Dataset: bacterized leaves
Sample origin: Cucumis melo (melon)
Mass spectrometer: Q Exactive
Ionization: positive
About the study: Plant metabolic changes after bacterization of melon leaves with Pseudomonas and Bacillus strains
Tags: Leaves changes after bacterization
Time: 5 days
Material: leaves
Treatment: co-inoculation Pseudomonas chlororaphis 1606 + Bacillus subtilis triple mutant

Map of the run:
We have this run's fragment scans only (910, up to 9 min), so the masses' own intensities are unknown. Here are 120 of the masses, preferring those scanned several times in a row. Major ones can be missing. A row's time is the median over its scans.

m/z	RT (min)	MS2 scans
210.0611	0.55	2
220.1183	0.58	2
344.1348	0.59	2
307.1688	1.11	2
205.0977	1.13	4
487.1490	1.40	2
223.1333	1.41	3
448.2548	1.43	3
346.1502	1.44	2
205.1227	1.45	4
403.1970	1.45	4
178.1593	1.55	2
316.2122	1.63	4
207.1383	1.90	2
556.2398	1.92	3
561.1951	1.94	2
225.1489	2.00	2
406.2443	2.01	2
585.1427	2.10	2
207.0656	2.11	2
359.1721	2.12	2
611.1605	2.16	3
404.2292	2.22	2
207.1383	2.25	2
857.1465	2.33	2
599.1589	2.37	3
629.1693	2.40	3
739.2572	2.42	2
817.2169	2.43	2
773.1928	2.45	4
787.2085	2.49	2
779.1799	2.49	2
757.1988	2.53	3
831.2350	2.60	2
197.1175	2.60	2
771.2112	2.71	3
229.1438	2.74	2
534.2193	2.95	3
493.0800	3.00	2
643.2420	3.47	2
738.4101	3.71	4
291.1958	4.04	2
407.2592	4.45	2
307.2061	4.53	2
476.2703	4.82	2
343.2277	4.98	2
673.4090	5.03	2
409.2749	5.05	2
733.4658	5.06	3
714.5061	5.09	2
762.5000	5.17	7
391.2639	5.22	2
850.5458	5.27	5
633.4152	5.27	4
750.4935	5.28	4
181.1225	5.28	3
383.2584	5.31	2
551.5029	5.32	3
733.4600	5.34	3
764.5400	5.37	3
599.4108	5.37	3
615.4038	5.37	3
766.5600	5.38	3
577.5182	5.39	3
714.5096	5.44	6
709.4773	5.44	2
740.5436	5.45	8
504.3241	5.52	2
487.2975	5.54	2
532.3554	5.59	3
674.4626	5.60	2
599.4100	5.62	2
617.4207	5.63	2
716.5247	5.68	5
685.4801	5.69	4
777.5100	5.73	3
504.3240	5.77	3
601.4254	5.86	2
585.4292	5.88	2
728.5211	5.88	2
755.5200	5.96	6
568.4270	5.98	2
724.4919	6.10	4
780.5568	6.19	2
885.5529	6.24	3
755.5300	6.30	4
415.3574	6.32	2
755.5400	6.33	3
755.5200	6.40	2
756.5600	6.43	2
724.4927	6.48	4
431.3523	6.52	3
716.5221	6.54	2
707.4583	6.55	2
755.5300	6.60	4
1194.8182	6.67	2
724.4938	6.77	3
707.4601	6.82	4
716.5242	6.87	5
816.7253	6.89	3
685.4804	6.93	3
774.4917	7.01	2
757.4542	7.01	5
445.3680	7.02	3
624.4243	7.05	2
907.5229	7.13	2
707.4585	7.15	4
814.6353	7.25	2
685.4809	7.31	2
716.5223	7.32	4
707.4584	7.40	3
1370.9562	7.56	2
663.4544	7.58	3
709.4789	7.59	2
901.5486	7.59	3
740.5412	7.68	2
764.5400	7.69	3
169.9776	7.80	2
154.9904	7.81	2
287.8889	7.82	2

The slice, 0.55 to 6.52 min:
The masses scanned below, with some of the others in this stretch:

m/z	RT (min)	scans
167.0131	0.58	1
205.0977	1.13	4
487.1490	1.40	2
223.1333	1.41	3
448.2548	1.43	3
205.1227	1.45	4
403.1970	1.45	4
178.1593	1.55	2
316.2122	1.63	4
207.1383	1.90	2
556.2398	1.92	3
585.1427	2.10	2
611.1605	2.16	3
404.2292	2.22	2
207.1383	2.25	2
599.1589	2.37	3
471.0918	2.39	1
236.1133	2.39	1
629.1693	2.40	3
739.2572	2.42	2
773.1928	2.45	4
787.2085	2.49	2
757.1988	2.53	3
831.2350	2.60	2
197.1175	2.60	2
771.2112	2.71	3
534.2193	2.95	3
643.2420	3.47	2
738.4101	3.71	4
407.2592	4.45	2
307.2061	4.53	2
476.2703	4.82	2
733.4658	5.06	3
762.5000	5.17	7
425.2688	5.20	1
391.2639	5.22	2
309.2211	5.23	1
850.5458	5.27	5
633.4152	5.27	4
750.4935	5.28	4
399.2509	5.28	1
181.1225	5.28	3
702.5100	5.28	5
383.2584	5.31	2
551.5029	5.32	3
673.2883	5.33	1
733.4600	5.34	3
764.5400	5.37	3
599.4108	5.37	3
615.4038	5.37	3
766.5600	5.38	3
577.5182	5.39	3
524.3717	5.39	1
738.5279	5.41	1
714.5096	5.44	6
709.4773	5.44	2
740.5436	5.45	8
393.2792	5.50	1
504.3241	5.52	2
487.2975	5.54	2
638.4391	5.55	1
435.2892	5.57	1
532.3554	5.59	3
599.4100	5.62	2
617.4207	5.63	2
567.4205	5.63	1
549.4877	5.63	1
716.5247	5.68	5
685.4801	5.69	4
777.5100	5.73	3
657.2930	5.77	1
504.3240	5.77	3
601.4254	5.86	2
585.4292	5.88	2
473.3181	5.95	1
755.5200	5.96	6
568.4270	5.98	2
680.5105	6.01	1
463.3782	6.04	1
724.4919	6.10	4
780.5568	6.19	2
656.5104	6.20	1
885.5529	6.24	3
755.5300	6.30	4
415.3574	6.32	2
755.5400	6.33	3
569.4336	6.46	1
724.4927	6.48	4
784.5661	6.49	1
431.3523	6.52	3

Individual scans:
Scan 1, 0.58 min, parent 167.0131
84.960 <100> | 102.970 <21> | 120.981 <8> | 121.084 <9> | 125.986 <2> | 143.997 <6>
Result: Reads as inorganic or metal-containing ion.

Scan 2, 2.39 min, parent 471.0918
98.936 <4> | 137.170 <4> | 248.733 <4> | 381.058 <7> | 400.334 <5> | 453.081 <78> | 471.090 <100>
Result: Ion formula probably C21H20NaO11+. This scan alone may not settle the call.
Fragment ions:
  m/z 471.090 precursor
  m/z 453.081 C21H18NaO10+ (loss of H2O)
  m/z 381.058 C18H14NaO8+ (loss of C3H6O3)

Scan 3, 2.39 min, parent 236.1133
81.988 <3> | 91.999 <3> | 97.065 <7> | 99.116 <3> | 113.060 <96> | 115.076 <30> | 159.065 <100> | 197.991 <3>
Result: C9H18NO6+; most likely C9H14O6 as [M+NH4]+. No structure assigned.
Fragment ions:
  m/z 159.065 C7H11O4+ (loss of C2H7NO2)
  m/z 115.076 C6H11O2+
  m/z 113.060 C6H9O2+
  m/z 97.065 C6H9O+
Candidates for C9H14O6 [M+NH4]+, with the chance of each:
  triacetin, CC(=O)OCC(COC(C)=O)OC(C)=O (0.22)
  not listed (0.78)

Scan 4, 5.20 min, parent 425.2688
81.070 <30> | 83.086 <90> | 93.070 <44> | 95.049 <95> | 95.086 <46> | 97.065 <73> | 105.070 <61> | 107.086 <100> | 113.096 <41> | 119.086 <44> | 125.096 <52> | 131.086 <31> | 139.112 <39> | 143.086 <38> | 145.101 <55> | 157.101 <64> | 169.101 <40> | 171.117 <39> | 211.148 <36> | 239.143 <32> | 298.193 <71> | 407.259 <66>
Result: The ion is C27H37O4+.
Fragment ions:
  m/z 407.259 C27H35O3+ (loss of H2O)
  m/z 298.193 C20H26O2+•
  m/z 239.143 C17H19O+
  m/z 211.148 C16H19+
  m/z 171.117 C13H15+
  m/z 169.101 C13H13+
  m/z 157.101 C12H13+
  m/z 145.101 C11H13+
  m/z 143.086 C11H11+
  m/z 139.112 C9H15O+
  m/z 131.086 C10H11+
  m/z 125.096 C8H13O+
  m/z 119.086 C9H11+
  m/z 113.096 C7H13O+
  m/z 107.086 C8H11+
  m/z 105.070 C8H9+
  m/z 97.065 C6H9O+
  m/z 95.086 C7H11+
  m/z 95.049 C6H7O+
  m/z 93.070 C7H9+
  m/z 83.086 C6H11+
  m/z 81.070 C6H9+

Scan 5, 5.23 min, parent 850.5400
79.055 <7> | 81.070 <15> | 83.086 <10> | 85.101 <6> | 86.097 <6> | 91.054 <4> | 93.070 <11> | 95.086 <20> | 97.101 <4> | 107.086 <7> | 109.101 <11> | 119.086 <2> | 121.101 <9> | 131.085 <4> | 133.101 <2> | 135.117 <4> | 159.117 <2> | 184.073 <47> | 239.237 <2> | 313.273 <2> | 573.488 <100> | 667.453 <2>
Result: The ion is C43H81NO13P+. Likely class: Glycerophospholipids.
Fragment ions:
  m/z 573.488 C37H65O4+
  m/z 184.073 C5H15NO4P+
  m/z 135.117 C10H15+
  m/z 121.101 C9H13+
  m/z 109.101 C8H13+
  m/z 107.086 C8H11+
  m/z 97.101 C7H13+
  m/z 95.086 C7H11+
  m/z 93.070 C7H9+
  m/z 91.054 C7H7+
  m/z 85.101 C6H13+
  m/z 83.086 C6H11+
  m/z 81.070 C6H9+
  m/z 79.055 C6H7+

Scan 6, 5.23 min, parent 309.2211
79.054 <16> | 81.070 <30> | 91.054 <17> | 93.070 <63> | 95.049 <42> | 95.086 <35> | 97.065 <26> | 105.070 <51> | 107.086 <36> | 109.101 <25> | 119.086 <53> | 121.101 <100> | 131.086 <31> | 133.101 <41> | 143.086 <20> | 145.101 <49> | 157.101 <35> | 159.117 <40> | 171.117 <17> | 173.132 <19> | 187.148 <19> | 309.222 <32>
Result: The ion is C22H29O+.
Fragment ions:
  m/z 309.222 precursor
  m/z 187.148 C14H19+
  m/z 173.132 C13H17+
  m/z 171.117 C13H15+
  m/z 159.117 C12H15+
  m/z 157.101 C12H13+
  m/z 145.101 C11H13+
  m/z 143.086 C11H11+
  m/z 133.101 C10H13+
  m/z 131.086 C10H11+
  m/z 121.101 C9H13+
  m/z 119.086 C9H11+
  m/z 109.101 C8H13+
  m/z 107.086 C8H11+
  m/z 105.070 C8H9+
  m/z 97.065 C6H9O+
  m/z 95.086 C7H11+
  m/z 95.049 C6H7O+
  m/z 93.070 C7H9+
  m/z 91.054 C7H7+
  m/z 81.070 C6H9+
  m/z 79.054 C6H7+

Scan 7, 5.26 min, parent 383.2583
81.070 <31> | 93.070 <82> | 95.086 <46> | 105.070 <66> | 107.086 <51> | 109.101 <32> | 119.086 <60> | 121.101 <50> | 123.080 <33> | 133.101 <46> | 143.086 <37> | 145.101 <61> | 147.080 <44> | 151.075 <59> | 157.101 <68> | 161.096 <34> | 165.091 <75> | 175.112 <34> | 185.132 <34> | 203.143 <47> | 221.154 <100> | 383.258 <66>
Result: The ion is C25H35O3+.
Fragment ions:
  m/z 383.258 precursor
  m/z 221.154 C14H21O2+
  m/z 203.143 C14H19O+
  m/z 185.132 C14H17+
  m/z 175.112 C12H15O+
  m/z 165.091 C10H13O2+
  m/z 161.096 C11H13O+
  m/z 157.101 C12H13+
  m/z 151.075 C9H11O2+
  m/z 147.080 C10H11O+
  m/z 145.101 C11H13+
  m/z 143.086 C11H11+
  m/z 133.101 C10H13+
  m/z 123.080 C8H11O+
  m/z 121.101 C9H13+
  m/z 119.086 C9H11+
  m/z 109.101 C8H13+
  m/z 107.086 C8H11+
  m/z 105.070 C8H9+
  m/z 95.086 C7H11+
  m/z 93.070 C7H9+
  m/z 81.070 C6H9+

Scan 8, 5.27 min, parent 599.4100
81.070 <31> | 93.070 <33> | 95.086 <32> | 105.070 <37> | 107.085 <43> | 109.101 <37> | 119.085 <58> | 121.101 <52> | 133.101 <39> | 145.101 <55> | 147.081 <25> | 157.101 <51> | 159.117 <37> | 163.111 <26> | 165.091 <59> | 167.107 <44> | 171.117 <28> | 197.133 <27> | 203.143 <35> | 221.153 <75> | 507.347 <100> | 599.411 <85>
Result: The ion is C40H55O4+. Likely class: Prenol lipids.
Fragment ions:
  m/z 599.411 precursor
  m/z 507.347 C33H47O4+ (loss of C7H8)
  m/z 221.153 C14H21O2+
  m/z 203.143 C14H19O+
  m/z 197.133 C15H17+
  m/z 171.117 C13H15+
  m/z 167.107 C10H15O2+
  m/z 165.091 C10H13O2+
  m/z 163.111 C11H15O+
  m/z 159.117 C12H15+
  m/z 157.101 C12H13+
  m/z 147.081 C10H11O+
  m/z 145.101 C11H13+
  m/z 133.101 C10H13+
  m/z 121.101 C9H13+
  m/z 119.085 C9H11+
  m/z 109.101 C8H13+
  m/z 107.085 C8H11+
  m/z 105.070 C8H9+
  m/z 95.086 C7H11+
  m/z 93.070 C7H9+
  m/z 81.070 C6H9+

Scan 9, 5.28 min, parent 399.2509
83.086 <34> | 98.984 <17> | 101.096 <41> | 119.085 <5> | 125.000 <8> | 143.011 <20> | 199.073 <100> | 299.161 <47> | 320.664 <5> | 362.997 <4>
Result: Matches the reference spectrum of Tri(butoxyethyl)phosphate. Formula C18H39O7P, ion [M+H]+, structure C(COP(=O)(OCCOCCCC)OCCOCCCC)OCCCC. (Organic acids and derivatives / Organic phosphoric acids and derivatives).
Fragment ions:
  m/z 299.161 C12H28O6P+
  m/z 199.073 C6H16O5P+
  m/z 143.011 C2H8O5P+
  m/z 125.000 C2H6O4P+
  m/z 101.096 C6H13O+
  m/z 98.984 H4O4P+
  m/z 83.086 C6H11+

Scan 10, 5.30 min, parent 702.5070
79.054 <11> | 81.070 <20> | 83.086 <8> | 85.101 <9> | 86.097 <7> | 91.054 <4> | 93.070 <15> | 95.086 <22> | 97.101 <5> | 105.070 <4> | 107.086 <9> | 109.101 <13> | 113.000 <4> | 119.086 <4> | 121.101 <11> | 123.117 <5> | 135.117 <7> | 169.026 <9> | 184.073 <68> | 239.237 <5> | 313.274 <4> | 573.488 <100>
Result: The ion is C38H73NO8P+. Likely class: Glycerophospholipids.
Fragment ions:
  m/z 573.488 C37H65O4+
  m/z 313.274 C19H37O3+
  m/z 239.237 C16H31O+
  m/z 184.073 C5H15NO4P+
  m/z 169.026 C4H10O5P+
  m/z 135.117 C10H15+
  m/z 123.117 C9H15+
  m/z 121.101 C9H13+
  m/z 119.086 C9H11+
  m/z 113.000 CH6O4P+
  m/z 109.101 C8H13+
  m/z 107.086 C8H11+
  m/z 105.070 C8H9+
  m/z 97.101 C7H13+
  m/z 95.086 C7H11+
  m/z 93.070 C7H9+
  m/z 91.054 C7H7+
  m/z 86.097 C5H12N+
  m/z 85.101 C6H13+
  m/z 83.086 C6H11+
  m/z 81.070 C6H9+
  m/z 79.054 C6H7+

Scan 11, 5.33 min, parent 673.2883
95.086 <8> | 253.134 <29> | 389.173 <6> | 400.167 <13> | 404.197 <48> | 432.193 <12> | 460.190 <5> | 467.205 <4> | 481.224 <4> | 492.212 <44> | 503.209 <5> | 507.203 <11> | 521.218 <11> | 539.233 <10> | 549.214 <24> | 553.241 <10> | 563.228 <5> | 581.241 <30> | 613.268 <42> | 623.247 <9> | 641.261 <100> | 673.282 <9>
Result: C36H41N4O9+; most likely C36H40N4O9 as [M+H]+. No structure assigned. Likely class: Tetrapyrroles and derivatives.
Fragment ions:
  m/z 673.282 precursor
  m/z 641.261 C35H37N4O8+ (loss of CH4O)
  m/z 613.268 C34H37N4O7+ (loss of C2H4O2)
  m/z 581.241 C33H33N4O6+ (loss of C3H8O3)
  m/z 549.214 C31H33O9+
  m/z 492.212 C27H30N3O6+
  m/z 432.193 C25H26N3O4+
  m/z 404.197 C24H26N3O3+
  m/z 400.167 C24H22N3O3+
  m/z 389.173 C20H25N2O6+
  m/z 253.134 C16H17N2O+
  m/z 95.086 C7H11+

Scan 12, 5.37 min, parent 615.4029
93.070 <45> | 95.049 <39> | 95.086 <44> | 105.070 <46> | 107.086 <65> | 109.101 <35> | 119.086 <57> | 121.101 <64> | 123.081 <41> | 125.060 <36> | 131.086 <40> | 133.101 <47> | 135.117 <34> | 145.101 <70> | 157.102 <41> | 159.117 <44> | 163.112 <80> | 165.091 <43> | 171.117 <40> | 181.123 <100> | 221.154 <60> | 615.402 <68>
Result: Ion formula probably C40H55O5+. Another ion of the same compound would help confirm this.
Fragment ions:
  m/z 615.402 precursor
  m/z 221.154 C14H21O2+
  m/z 181.123 C11H17O2+
  m/z 171.117 C13H15+
  m/z 165.091 C10H13O2+
  m/z 163.112 C11H15O+
  m/z 159.117 C12H15+
  m/z 157.102 C12H13+
  m/z 145.101 C11H13+
  m/z 135.117 C10H15+
  m/z 133.101 C10H13+
  m/z 131.086 C10H11+
  m/z 125.060 C7H9O2+
  m/z 123.081 C8H11O+
  m/z 121.101 C9H13+
  m/z 119.086 C9H11+
  m/z 109.101 C8H13+
  m/z 107.086 C8H11+
  m/z 105.070 C8H9+
  m/z 95.086 C7H11+
  m/z 95.049 C6H7O+
  m/z 93.070 C7H9+

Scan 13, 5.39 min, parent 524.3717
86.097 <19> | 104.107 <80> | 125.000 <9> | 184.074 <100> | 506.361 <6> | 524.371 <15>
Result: Lipid: LPC 18:0 (C26H54NO7P, [M+H]+). The spectrum gives chain length, not branching or attachment site.
Fragment ions:
  m/z 524.371 precursor
  m/z 506.361 C26H53NO6P+ (loss of H2O)
  m/z 184.074 C5H15NO4P+
  m/z 125.000 C2H6O4P+
  m/z 104.107 C5H14NO+
  m/z 86.097 C5H12N+

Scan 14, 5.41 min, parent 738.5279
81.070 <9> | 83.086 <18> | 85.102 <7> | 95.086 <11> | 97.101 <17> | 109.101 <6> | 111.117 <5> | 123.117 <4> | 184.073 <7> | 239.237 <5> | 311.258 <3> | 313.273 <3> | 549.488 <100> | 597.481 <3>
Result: PG 32:1, C38H73O10P, [M+NH4]+; phosphatidylglycerol (or its isomer BMP) by its class-specific fragments.
Fragment ions:
  m/z 549.488 C35H65O4+
  m/z 239.237 C16H31O+
  m/z 111.117 C8H15+
  m/z 109.101 C8H13+
  m/z 97.101 C7H13+
  m/z 95.086 C7H11+
  m/z 85.102 C6H13+
  m/z 83.086 C6H11+
  m/z 81.070 C6H9+

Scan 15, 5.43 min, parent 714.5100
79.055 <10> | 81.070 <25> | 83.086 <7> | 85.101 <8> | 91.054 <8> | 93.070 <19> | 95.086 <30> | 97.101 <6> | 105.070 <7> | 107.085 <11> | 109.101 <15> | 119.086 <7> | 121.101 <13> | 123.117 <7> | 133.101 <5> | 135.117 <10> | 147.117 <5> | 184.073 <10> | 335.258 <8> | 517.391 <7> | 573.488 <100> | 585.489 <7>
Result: The ion is C39H73NO8P+. Likely class: Glycerophospholipids.
Fragment ions:
  m/z 585.489 C38H65O4+
  m/z 573.488 C37H65O4+
  m/z 517.391 C32H53O5+
  m/z 335.258 C21H35O3+
  m/z 184.073 C5H15NO4P+
  m/z 147.117 C11H15+
  m/z 135.117 C10H15+
  m/z 133.101 C10H13+
  m/z 123.117 C9H15+
  m/z 121.101 C9H13+
  m/z 119.086 C9H11+
  m/z 109.101 C8H13+
  m/z 107.085 C8H11+
  m/z 105.070 C8H9+
  m/z 97.101 C7H13+
  m/z 95.086 C7H11+
  m/z 93.070 C7H9+
  m/z 91.054 C7H7+
  m/z 85.101 C6H13+
  m/z 83.086 C6H11+
  m/z 81.070 C6H9+
  m/z 79.055 C6H7+

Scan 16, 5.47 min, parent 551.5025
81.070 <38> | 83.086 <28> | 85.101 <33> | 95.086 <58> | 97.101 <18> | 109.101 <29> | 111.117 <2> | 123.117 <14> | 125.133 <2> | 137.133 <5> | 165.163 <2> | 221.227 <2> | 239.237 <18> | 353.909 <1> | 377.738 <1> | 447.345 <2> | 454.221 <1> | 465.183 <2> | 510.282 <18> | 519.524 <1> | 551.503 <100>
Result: The ion is C35H67O4+. Likely class: Glycerolipids.
Fragment ions:
  m/z 551.503 precursor
  m/z 239.237 C16H31O+
  m/z 165.163 C12H21+
  m/z 137.133 C10H17+
  m/z 123.117 C9H15+
  m/z 111.117 C8H15+
  m/z 109.101 C8H13+
  m/z 97.101 C7H13+
  m/z 95.086 C7H11+
  m/z 85.101 C6H13+
  m/z 83.086 C6H11+
  m/z 81.070 C6H9+

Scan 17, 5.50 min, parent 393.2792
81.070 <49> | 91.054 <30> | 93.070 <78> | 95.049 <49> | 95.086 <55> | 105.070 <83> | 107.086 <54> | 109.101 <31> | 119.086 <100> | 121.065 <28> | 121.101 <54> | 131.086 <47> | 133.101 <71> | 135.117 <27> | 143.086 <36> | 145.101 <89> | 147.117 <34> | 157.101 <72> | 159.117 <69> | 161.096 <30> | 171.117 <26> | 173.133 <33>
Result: C27H37O2+; most likely C27H36O2 as [M+H]+. No structure assigned. Likely class: Prenol lipids.
Fragment ions:
  m/z 173.133 C13H17+
  m/z 171.117 C13H15+
  m/z 161.096 C11H13O+
  m/z 159.117 C12H15+
  m/z 157.101 C12H13+
  m/z 147.117 C11H15+
  m/z 145.101 C11H13+
  m/z 143.086 C11H11+
  m/z 135.117 C10H15+
  m/z 133.101 C10H13+
  m/z 131.086 C10H11+
  m/z 121.101 C9H13+
  m/z 121.065 C8H9O+
  m/z 119.086 C9H11+
  m/z 109.101 C8H13+
  m/z 107.086 C8H11+
  m/z 105.070 C8H9+
  m/z 95.086 C7H11+
  m/z 95.049 C6H7O+
  m/z 93.070 C7H9+
  m/z 91.054 C7H7+
  m/z 81.070 C6H9+
Candidates for C27H36O2 [M+H]+, with the chance of each:
  3-hydroxy-10'-apo-alpha-carotenal, CC(C=CC=O)=CC=CC=C(C)C=CC=C(C)C=CC1C(C)=CC(O)CC1(C)C (0.37)
  not listed (0.63)

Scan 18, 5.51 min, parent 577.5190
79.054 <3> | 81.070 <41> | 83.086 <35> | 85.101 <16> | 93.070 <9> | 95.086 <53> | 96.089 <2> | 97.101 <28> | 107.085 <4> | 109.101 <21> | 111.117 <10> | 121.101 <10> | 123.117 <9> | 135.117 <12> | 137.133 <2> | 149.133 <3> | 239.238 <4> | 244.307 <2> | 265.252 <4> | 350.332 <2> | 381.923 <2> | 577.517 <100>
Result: The ion is C37H69O4+. Likely class: Glycerolipids.
Fragment ions:
  m/z 577.517 precursor
  m/z 265.252 C18H33O+
  m/z 239.238 C16H31O+
  m/z 149.133 C11H17+
  m/z 137.133 C10H17+
  m/z 135.117 C10H15+
  m/z 123.117 C9H15+
  m/z 121.101 C9H13+
  m/z 111.117 C8H15+
  m/z 109.101 C8H13+
  m/z 107.085 C8H11+
  m/z 97.101 C7H13+
  m/z 95.086 C7H11+
  m/z 93.070 C7H9+
  m/z 85.101 C6H13+
  m/z 83.086 C6H11+
  m/z 81.070 C6H9+
  m/z 79.054 C6H7+

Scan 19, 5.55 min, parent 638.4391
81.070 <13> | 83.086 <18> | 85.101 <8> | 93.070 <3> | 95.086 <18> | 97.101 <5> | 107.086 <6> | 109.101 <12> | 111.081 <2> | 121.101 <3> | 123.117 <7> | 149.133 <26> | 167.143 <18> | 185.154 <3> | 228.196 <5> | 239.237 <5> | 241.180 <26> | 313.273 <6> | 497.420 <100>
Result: The ion is C32H65NO9P+. Likely class: Glycerophospholipids.
Fragment ions:
  m/z 497.420 C30H57O5+
  m/z 313.273 C19H37O3+
  m/z 241.180 C14H25O3+
  m/z 239.237 C16H31O+
  m/z 228.196 C13H26NO2+
  m/z 167.143 C11H19O+
  m/z 149.133 C11H17+
  m/z 123.117 C9H15+
  m/z 109.101 C8H13+
  m/z 107.086 C8H11+
  m/z 97.101 C7H13+
  m/z 95.086 C7H11+
  m/z 85.101 C6H13+
  m/z 83.086 C6H11+
  m/z 81.070 C6H9+

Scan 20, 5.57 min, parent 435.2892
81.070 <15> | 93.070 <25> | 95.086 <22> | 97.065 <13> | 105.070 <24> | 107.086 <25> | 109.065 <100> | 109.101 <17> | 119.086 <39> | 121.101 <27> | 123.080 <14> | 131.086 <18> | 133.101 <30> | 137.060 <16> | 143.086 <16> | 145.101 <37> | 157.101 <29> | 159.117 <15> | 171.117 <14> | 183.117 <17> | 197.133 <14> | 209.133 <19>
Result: The ion is C29H39O3+.
Fragment ions:
  m/z 209.133 C16H17+
  m/z 197.133 C15H17+
  m/z 183.117 C14H15+
  m/z 171.117 C13H15+
  m/z 159.117 C12H15+
  m/z 157.101 C12H13+
  m/z 145.101 C11H13+
  m/z 143.086 C11H11+
  m/z 137.060 C8H9O2+
  m/z 133.101 C10H13+
  m/z 131.086 C10H11+
  m/z 123.080 C8H11O+
  m/z 121.101 C9H13+
  m/z 119.086 C9H11+
  m/z 109.101 C8H13+
  m/z 109.065 C7H9O+
  m/z 107.086 C8H11+
  m/z 105.070 C8H9+
  m/z 97.065 C6H9O+
  m/z 95.086 C7H11+
  m/z 93.070 C7H9+
  m/z 81.070 C6H9+

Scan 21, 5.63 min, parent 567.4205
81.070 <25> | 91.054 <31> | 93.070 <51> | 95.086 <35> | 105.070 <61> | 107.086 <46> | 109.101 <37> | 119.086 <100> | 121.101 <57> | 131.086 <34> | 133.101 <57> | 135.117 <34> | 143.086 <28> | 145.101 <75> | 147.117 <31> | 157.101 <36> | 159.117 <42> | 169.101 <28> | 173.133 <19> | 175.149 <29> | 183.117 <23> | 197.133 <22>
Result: The ion is C40H55O2+. Likely class: Prenol lipids.
Fragment ions:
  m/z 197.133 C15H17+
  m/z 183.117 C14H15+
  m/z 175.149 C13H19+
  m/z 173.133 C13H17+
  m/z 169.101 C13H13+
  m/z 159.117 C12H15+
  m/z 157.101 C12H13+
  m/z 147.117 C11H15+
  m/z 145.101 C11H13+
  m/z 143.086 C11H11+
  m/z 135.117 C10H15+
  m/z 133.101 C10H13+
  m/z 131.086 C10H11+
  m/z 121.101 C9H13+
  m/z 119.086 C9H11+
  m/z 109.101 C8H13+
  m/z 107.086 C8H11+
  m/z 105.070 C8H9+
  m/z 95.086 C7H11+
  m/z 93.070 C7H9+
  m/z 91.054 C7H7+
  m/z 81.070 C6H9+

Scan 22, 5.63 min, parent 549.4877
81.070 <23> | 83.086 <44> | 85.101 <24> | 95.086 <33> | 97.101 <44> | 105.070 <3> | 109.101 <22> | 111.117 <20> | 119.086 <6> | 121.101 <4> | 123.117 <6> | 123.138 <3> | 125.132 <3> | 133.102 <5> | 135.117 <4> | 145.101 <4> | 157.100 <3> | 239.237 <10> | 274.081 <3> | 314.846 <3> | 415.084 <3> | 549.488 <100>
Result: The ion is C35H65O4+.
Fragment ions:
  m/z 549.488 precursor
  m/z 239.237 C16H31O+
  m/z 145.101 C11H13+
  m/z 135.117 C10H15+
  m/z 133.102 C10H13+
  m/z 125.132 C9H17+
  m/z 123.117 C9H15+
  m/z 121.101 C9H13+
  m/z 119.086 C9H11+
  m/z 111.117 C8H15+
  m/z 109.101 C8H13+
  m/z 105.070 C8H9+
  m/z 97.101 C7H13+
  m/z 95.086 C7H11+
  m/z 85.101 C6H13+
  m/z 83.086 C6H11+
  m/z 81.070 C6H9+

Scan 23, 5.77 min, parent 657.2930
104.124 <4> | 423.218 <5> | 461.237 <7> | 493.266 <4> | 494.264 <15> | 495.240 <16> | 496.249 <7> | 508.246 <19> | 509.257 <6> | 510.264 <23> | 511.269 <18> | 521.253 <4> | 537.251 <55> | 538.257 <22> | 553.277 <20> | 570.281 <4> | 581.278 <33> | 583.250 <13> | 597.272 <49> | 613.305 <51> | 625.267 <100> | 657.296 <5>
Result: C36H41N4O8+; most likely C36H40N4O8 as [M+H]+. No structure assigned. Likely class: Tetrapyrroles and derivatives.
Fragment ions:
  m/z 657.296 precursor
  m/z 625.267 C35H37N4O7+ (loss of CH4O)
  m/z 613.305 C35H41N4O6+ (loss of CO2)
  m/z 597.272 C34H37N4O6+ (loss of C2H4O2)
  m/z 581.278 C34H37N4O5+ (loss of C2H4O3)
  m/z 510.264 C33H36NO4+
  m/z 496.249 C32H34NO4+
  m/z 495.240 C30H31N4O3+
  m/z 494.264 C28H36N3O5+

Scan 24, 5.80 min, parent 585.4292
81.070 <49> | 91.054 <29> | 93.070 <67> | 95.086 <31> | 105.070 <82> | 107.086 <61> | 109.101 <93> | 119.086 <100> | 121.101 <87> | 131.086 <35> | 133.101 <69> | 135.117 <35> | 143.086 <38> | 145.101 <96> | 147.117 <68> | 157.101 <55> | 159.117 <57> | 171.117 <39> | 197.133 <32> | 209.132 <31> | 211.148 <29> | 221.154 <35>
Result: Level 2: Antheraxanthin | C40H56O3 | [M+H]+ | C(=CC=C(C)C=CC12OC1(C)CC(O)CC2(C)C)C(C)=CC=CC=C(C)C=CC=C(C)C=CC1=C(C)CC(O)CC1(C)C. Class: Prenol lipids.
Fragment ions:
  m/z 221.154 C14H21O2+
  m/z 211.148 C16H19+
  m/z 209.132 C16H17+
  m/z 197.133 C15H17+
  m/z 171.117 C13H15+
  m/z 159.117 C12H15+
  m/z 157.101 C12H13+
  m/z 147.117 C11H15+
  m/z 145.101 C11H13+
  m/z 143.086 C11H11+
  m/z 135.117 C10H15+
  m/z 133.101 C10H13+
  m/z 131.086 C10H11+
  m/z 121.101 C9H13+
  m/z 119.086 C9H11+
  m/z 109.101 C8H13+
  m/z 107.086 C8H11+
  m/z 105.070 C8H9+
  m/z 95.086 C7H11+
  m/z 93.070 C7H9+

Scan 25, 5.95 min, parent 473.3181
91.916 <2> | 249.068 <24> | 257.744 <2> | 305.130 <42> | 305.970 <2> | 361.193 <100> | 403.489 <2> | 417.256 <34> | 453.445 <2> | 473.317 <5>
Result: C29H46O3P+; most likely C29H45O3P as [M+H]+. No structure assigned. Likely class: Benzene and substituted derivatives.
Fragment ions:
  m/z 473.317 precursor
  m/z 417.256 C25H38O3P+ (loss of C4H8)
  m/z 361.193 C21H30O3P+
  m/z 305.130 C17H22O3P+
  m/z 249.068 C13H14O3P+
Candidates for C29H45O3P [M+H]+, with the chance of each:
  CC(C)(C)c1ccc(OP(C)(=O)Oc2ccc(C(C)(C)C)cc2C(C)(C)C)c(C(C)(C)C)c1 (0.25)
  bis(2,4-ditert-butylphenyl) methyl phosphite, COP(Oc1ccc(C(C)(C)C)cc1C(C)(C)C)Oc1ccc(C(C)(C)C)cc1C(C)(C)C (0.14)
  Cc1cc(C(C)(C)C)c(OP(O)Oc2ccc(C(C)(C)C)cc2C(C)(C)C)c(C(C)(C)C)c1 (0.11)
  not listed (0.50)

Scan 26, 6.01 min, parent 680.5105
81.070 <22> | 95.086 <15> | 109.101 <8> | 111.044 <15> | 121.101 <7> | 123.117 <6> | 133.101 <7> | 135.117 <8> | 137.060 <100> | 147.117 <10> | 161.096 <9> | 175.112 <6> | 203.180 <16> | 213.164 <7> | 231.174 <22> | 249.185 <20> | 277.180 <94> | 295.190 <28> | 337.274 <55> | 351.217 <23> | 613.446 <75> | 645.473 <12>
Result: C39H70NO8+; most likely C39H66O8 as [M+NH4]+. No structure assigned.
Fragment ions:
  m/z 645.473 C39H65O7+ (loss of H2O + NH3)
  m/z 613.446 C38H61O6+
  m/z 351.217 C20H31O5+
  m/z 337.274 C21H37O3+
  m/z 295.190 C17H27O4+
  m/z 277.180 C17H25O3+
  m/z 249.185 C16H25O2+
  m/z 231.174 C16H23O+
  m/z 213.164 C16H21+
  m/z 203.180 C15H23+
  m/z 175.112 C12H15O+
  m/z 161.096 C11H13O+
  m/z 147.117 C11H15+
  m/z 137.060 C8H9O2+
  m/z 135.117 C10H15+
  m/z 133.101 C10H13+
  m/z 123.117 C9H15+
  m/z 121.101 C9H13+
  m/z 111.044 C6H7O2+
  m/z 109.101 C8H13+
  m/z 95.086 C7H11+
  m/z 81.070 C6H9+

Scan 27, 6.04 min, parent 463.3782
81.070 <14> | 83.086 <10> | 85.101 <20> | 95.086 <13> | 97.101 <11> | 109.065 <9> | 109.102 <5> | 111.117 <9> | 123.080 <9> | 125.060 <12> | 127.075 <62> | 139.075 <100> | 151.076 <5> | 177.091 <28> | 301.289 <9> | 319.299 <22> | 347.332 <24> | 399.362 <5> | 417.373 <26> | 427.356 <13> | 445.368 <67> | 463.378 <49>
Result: The ion is C29H51O4+.
Fragment ions:
  m/z 463.378 precursor
  m/z 445.368 C29H49O3+ (loss of H2O)
  m/z 427.356 C29H47O2+ (loss of 2 H2O)
  m/z 417.373 C28H49O2+ (loss of CH2O2)
  m/z 399.362 C28H47O+ (loss of CH2O2 + H2O)
  m/z 347.332 C24H43O+
  m/z 319.299 C22H39O+
  m/z 301.289 C22H37+
  m/z 177.091 C11H13O2+
  m/z 151.076 C9H11O2+
  m/z 139.075 C8H11O2+
  m/z 127.075 C7H11O2+
  m/z 125.060 C7H9O2+
  m/z 123.080 C8H11O+
  m/z 111.117 C8H15+
  m/z 109.102 C8H13+
  m/z 109.065 C7H9O+
  m/z 97.101 C7H13+
  m/z 95.086 C7H11+
  m/z 85.101 C6H13+
  m/z 83.086 C6H11+
  m/z 81.070 C6H9+

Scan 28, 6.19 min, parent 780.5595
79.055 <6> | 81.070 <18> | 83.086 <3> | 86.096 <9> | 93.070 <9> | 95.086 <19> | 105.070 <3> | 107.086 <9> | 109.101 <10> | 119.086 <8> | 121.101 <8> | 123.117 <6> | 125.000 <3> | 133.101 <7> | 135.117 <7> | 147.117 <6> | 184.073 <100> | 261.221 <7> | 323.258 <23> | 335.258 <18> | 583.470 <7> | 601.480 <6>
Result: monogalactosyldiacylglycerol; MGDG 17:2_18:3; C44H74O10; [M+NH4]+. Double-bond positions are not determined.
Fragment ions:
  m/z 583.470 C38H63O4+
  m/z 335.258 C21H35O3+
  m/z 323.258 C20H35O3+
  m/z 261.221 C18H29O+
  m/z 147.117 C11H15+
  m/z 135.117 C10H15+
  m/z 133.101 C10H13+
  m/z 123.117 C9H15+
  m/z 121.101 C9H13+
  m/z 119.086 C9H11+
  m/z 109.101 C8H13+
  m/z 107.086 C8H11+
  m/z 95.086 C7H11+
  m/z 93.070 C7H9+
  m/z 81.070 C6H9+
  m/z 79.055 C6H7+

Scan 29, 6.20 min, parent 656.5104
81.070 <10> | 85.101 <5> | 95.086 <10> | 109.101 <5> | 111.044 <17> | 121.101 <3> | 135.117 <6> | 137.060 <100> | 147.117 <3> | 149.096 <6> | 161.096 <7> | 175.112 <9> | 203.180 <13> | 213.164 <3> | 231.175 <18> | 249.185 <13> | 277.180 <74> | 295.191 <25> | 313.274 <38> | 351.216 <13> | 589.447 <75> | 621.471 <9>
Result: C37H70NO8+; most likely C37H66O8 as [M+NH4]+. No structure assigned.
Fragment ions:
  m/z 621.471 C37H65O7+ (loss of H2O + NH3)
  m/z 589.447 C36H61O6+
  m/z 351.216 C20H31O5+
  m/z 313.274 C19H37O3+
  m/z 295.191 C17H27O4+
  m/z 277.180 C17H25O3+
  m/z 249.185 C16H25O2+
  m/z 231.175 C16H23O+
  m/z 203.180 C15H23+
  m/z 175.112 C12H15O+
  m/z 161.096 C11H13O+
  m/z 149.096 C10H13O+
  m/z 137.060 C8H9O2+
  m/z 135.117 C10H15+
  m/z 111.044 C6H7O2+
  m/z 109.101 C8H13+
  m/z 95.086 C7H11+
  m/z 85.101 C6H13+
  m/z 81.070 C6H9+

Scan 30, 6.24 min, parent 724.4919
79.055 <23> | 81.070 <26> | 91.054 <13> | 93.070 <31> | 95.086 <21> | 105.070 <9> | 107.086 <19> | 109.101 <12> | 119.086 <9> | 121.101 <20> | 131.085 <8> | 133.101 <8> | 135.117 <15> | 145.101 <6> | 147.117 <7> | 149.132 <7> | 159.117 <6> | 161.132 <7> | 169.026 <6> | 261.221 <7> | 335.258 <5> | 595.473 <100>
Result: The ion is C38H72NNaO8P+. Another ion of the same compound would help confirm this.
Fragment ions:
  m/z 335.258 C21H35O3+
  m/z 261.221 C18H29O+
  m/z 161.132 C12H17+
  m/z 159.117 C12H15+
  m/z 149.132 C11H17+
  m/z 147.117 C11H15+
  m/z 145.101 C11H13+
  m/z 135.117 C10H15+
  m/z 133.101 C10H13+
  m/z 131.085 C10H11+
  m/z 121.101 C9H13+
  m/z 119.086 C9H11+
  m/z 109.101 C8H13+
  m/z 107.086 C8H11+
  m/z 105.070 C8H9+
  m/z 95.086 C7H11+
  m/z 93.070 C7H9+
  m/z 91.054 C7H7+
  m/z 81.070 C6H9+
  m/z 79.055 C6H7+

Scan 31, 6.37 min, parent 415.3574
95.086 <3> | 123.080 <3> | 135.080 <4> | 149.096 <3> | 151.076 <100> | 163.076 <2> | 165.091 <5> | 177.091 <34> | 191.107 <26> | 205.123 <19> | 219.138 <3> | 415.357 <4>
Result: Ion formula probably C28H47O2+. Likely class: Prenol lipids.
Fragment ions:
  m/z 415.357 precursor
  m/z 205.123 C13H17O2+
  m/z 191.107 C12H15O2+
  m/z 177.091 C11H13O2+
  m/z 165.091 C10H13O2+
  m/z 151.076 C9H11O2+

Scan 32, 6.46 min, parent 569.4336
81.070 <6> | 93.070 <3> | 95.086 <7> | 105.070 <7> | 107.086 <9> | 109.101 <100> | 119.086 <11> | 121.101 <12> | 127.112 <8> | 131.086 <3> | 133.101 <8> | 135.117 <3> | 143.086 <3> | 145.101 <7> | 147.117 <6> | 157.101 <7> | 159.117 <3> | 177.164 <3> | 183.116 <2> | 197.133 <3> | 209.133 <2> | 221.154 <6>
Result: The ion is C40H57O2+. Likely class: Prenol lipids.
Fragment ions:
  m/z 221.154 C14H21O2+
  m/z 157.101 C12H13+
  m/z 147.117 C11H15+
  m/z 145.101 C11H13+
  m/z 133.101 C10H13+
  m/z 127.112 C8H15O+
  m/z 121.101 C9H13+
  m/z 119.086 C9H11+
  m/z 109.101 C8H13+
  m/z 107.086 C8H11+
  m/z 105.070 C8H9+
  m/z 95.086 C7H11+
  m/z 81.070 C6H9+

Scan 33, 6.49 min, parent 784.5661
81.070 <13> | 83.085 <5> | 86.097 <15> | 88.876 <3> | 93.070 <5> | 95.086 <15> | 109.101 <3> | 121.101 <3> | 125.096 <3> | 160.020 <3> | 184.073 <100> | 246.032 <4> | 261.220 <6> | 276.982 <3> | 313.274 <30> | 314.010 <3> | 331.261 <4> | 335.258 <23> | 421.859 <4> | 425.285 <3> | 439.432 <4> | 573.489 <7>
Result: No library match. Formula: undetermined. Low-mass fragments fit 95.086 C7H11+, 86.097 C5H12N+, 81.070 C6H9+.

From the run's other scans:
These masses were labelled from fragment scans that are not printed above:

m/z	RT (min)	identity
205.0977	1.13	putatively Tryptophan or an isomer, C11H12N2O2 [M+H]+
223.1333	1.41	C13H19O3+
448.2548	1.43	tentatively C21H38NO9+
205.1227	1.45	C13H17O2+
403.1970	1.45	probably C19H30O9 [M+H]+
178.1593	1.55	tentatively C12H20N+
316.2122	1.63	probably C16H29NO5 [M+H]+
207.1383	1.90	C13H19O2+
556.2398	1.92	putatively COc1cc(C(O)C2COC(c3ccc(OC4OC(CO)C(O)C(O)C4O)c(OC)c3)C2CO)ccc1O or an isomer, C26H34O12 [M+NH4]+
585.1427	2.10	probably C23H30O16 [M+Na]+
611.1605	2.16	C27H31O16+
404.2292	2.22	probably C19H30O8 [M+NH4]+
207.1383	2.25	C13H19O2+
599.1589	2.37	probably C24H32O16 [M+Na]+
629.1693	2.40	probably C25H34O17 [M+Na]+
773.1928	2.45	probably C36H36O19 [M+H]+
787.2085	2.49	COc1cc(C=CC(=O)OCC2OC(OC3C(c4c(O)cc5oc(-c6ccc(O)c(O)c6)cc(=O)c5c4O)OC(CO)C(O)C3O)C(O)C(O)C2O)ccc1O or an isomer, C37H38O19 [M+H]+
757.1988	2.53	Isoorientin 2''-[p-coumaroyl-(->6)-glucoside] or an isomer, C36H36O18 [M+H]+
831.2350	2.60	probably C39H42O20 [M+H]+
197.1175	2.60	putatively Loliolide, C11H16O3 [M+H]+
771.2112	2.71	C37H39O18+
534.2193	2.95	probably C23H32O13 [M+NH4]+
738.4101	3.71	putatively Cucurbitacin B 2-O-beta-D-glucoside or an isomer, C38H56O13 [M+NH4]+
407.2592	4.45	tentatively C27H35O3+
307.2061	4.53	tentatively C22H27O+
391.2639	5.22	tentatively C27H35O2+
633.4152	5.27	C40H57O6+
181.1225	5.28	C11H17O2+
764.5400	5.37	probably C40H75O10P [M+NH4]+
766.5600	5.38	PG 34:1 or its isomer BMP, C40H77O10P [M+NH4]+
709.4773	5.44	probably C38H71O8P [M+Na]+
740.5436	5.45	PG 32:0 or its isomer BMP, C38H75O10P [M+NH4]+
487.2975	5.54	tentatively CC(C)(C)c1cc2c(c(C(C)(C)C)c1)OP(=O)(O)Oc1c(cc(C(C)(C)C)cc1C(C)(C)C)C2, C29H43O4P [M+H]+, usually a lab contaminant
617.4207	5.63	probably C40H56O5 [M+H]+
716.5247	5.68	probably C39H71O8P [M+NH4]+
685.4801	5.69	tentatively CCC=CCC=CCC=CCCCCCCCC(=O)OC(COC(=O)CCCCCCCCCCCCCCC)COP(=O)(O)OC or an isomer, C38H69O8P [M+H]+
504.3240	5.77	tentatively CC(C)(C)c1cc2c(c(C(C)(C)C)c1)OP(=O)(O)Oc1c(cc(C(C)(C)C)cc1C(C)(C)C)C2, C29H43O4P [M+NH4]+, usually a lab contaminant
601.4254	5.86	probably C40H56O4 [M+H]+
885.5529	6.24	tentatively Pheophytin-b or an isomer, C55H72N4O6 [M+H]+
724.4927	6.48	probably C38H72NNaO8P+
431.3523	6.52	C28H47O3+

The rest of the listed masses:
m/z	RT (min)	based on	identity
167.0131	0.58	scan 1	probably an inorganic or metal-containing ion
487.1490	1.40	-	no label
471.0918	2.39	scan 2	tentatively C21H20NaO11+
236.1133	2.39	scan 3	probably C9H14O6 [M+NH4]+
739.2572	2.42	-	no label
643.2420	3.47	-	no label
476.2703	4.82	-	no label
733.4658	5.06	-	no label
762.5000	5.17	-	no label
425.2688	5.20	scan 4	C27H37O4+
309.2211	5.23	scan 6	C22H29O+
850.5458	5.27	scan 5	C43H81NO13P+
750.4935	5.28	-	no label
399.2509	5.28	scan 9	putatively Tri(butoxyethyl)phosphate, C18H39O7P [M+H]+, usually a lab contaminant
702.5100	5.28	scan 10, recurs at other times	C38H73NO8P+ (perhaps background, or a peak's tail)
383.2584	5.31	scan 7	C25H35O3+
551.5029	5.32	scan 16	C35H67O4+
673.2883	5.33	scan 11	probably C36H40N4O9 [M+H]+
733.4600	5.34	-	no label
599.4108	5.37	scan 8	C40H55O4+
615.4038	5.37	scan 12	tentatively C40H55O5+
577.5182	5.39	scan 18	C37H69O4+
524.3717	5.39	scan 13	LPC 18:0, C26H54NO7P [M+H]+
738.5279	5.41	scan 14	PG 32:1 or its isomer BMP, C38H73O10P [M+NH4]+
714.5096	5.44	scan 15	C39H73NO8P+
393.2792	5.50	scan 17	probably C27H36O2 [M+H]+
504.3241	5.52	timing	probably [M+NH4]+ of the molecule that gives 487.2975 (C29H43O4P), usually a lab contaminant
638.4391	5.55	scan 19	C32H65NO9P+
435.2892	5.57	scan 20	C29H39O3+
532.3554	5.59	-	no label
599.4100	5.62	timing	probably [M+H-H2O]+ of the molecule that gives 617.4207 (C40H56O5)
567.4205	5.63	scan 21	C40H55O2+
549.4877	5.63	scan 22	C35H65O4+
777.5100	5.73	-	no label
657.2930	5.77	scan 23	probably C36H40N4O8 [M+H]+
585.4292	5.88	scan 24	putatively Antheraxanthin, C40H56O3 [M+H]+
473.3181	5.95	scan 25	probably C29H45O3P [M+H]+
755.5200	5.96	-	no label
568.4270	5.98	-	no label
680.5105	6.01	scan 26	probably C39H66O8 [M+NH4]+
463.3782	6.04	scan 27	C29H51O4+
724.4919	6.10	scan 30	probably C38H72NNaO8P+
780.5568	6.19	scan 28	MGDG 17:2_18:3, C44H74O10 [M+NH4]+
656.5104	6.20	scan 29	probably C37H66O8 [M+NH4]+
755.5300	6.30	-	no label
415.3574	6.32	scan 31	tentatively C28H47O2+
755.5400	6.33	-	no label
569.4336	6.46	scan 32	C40H57O2+
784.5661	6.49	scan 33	no label

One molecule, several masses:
- At 5.54 min, 2 masses probably come from one molecule, tentatively CC(C)(C)c1cc2c(c(C(C)(C)C)c1)OP(=O)(O)Oc1c(cc(C(C)(C)C)cc1C(C)(C)C)C2 (C29H43O4P), usually a lab contaminant: 487.2975 [M+H]+ and 504.3241 [M+NH4]+.
- At 5.63 min, 2 masses probably come from one molecule, C40H56O5: 617.4207 [M+H]+ and 599.4100 [M+H-H2O]+.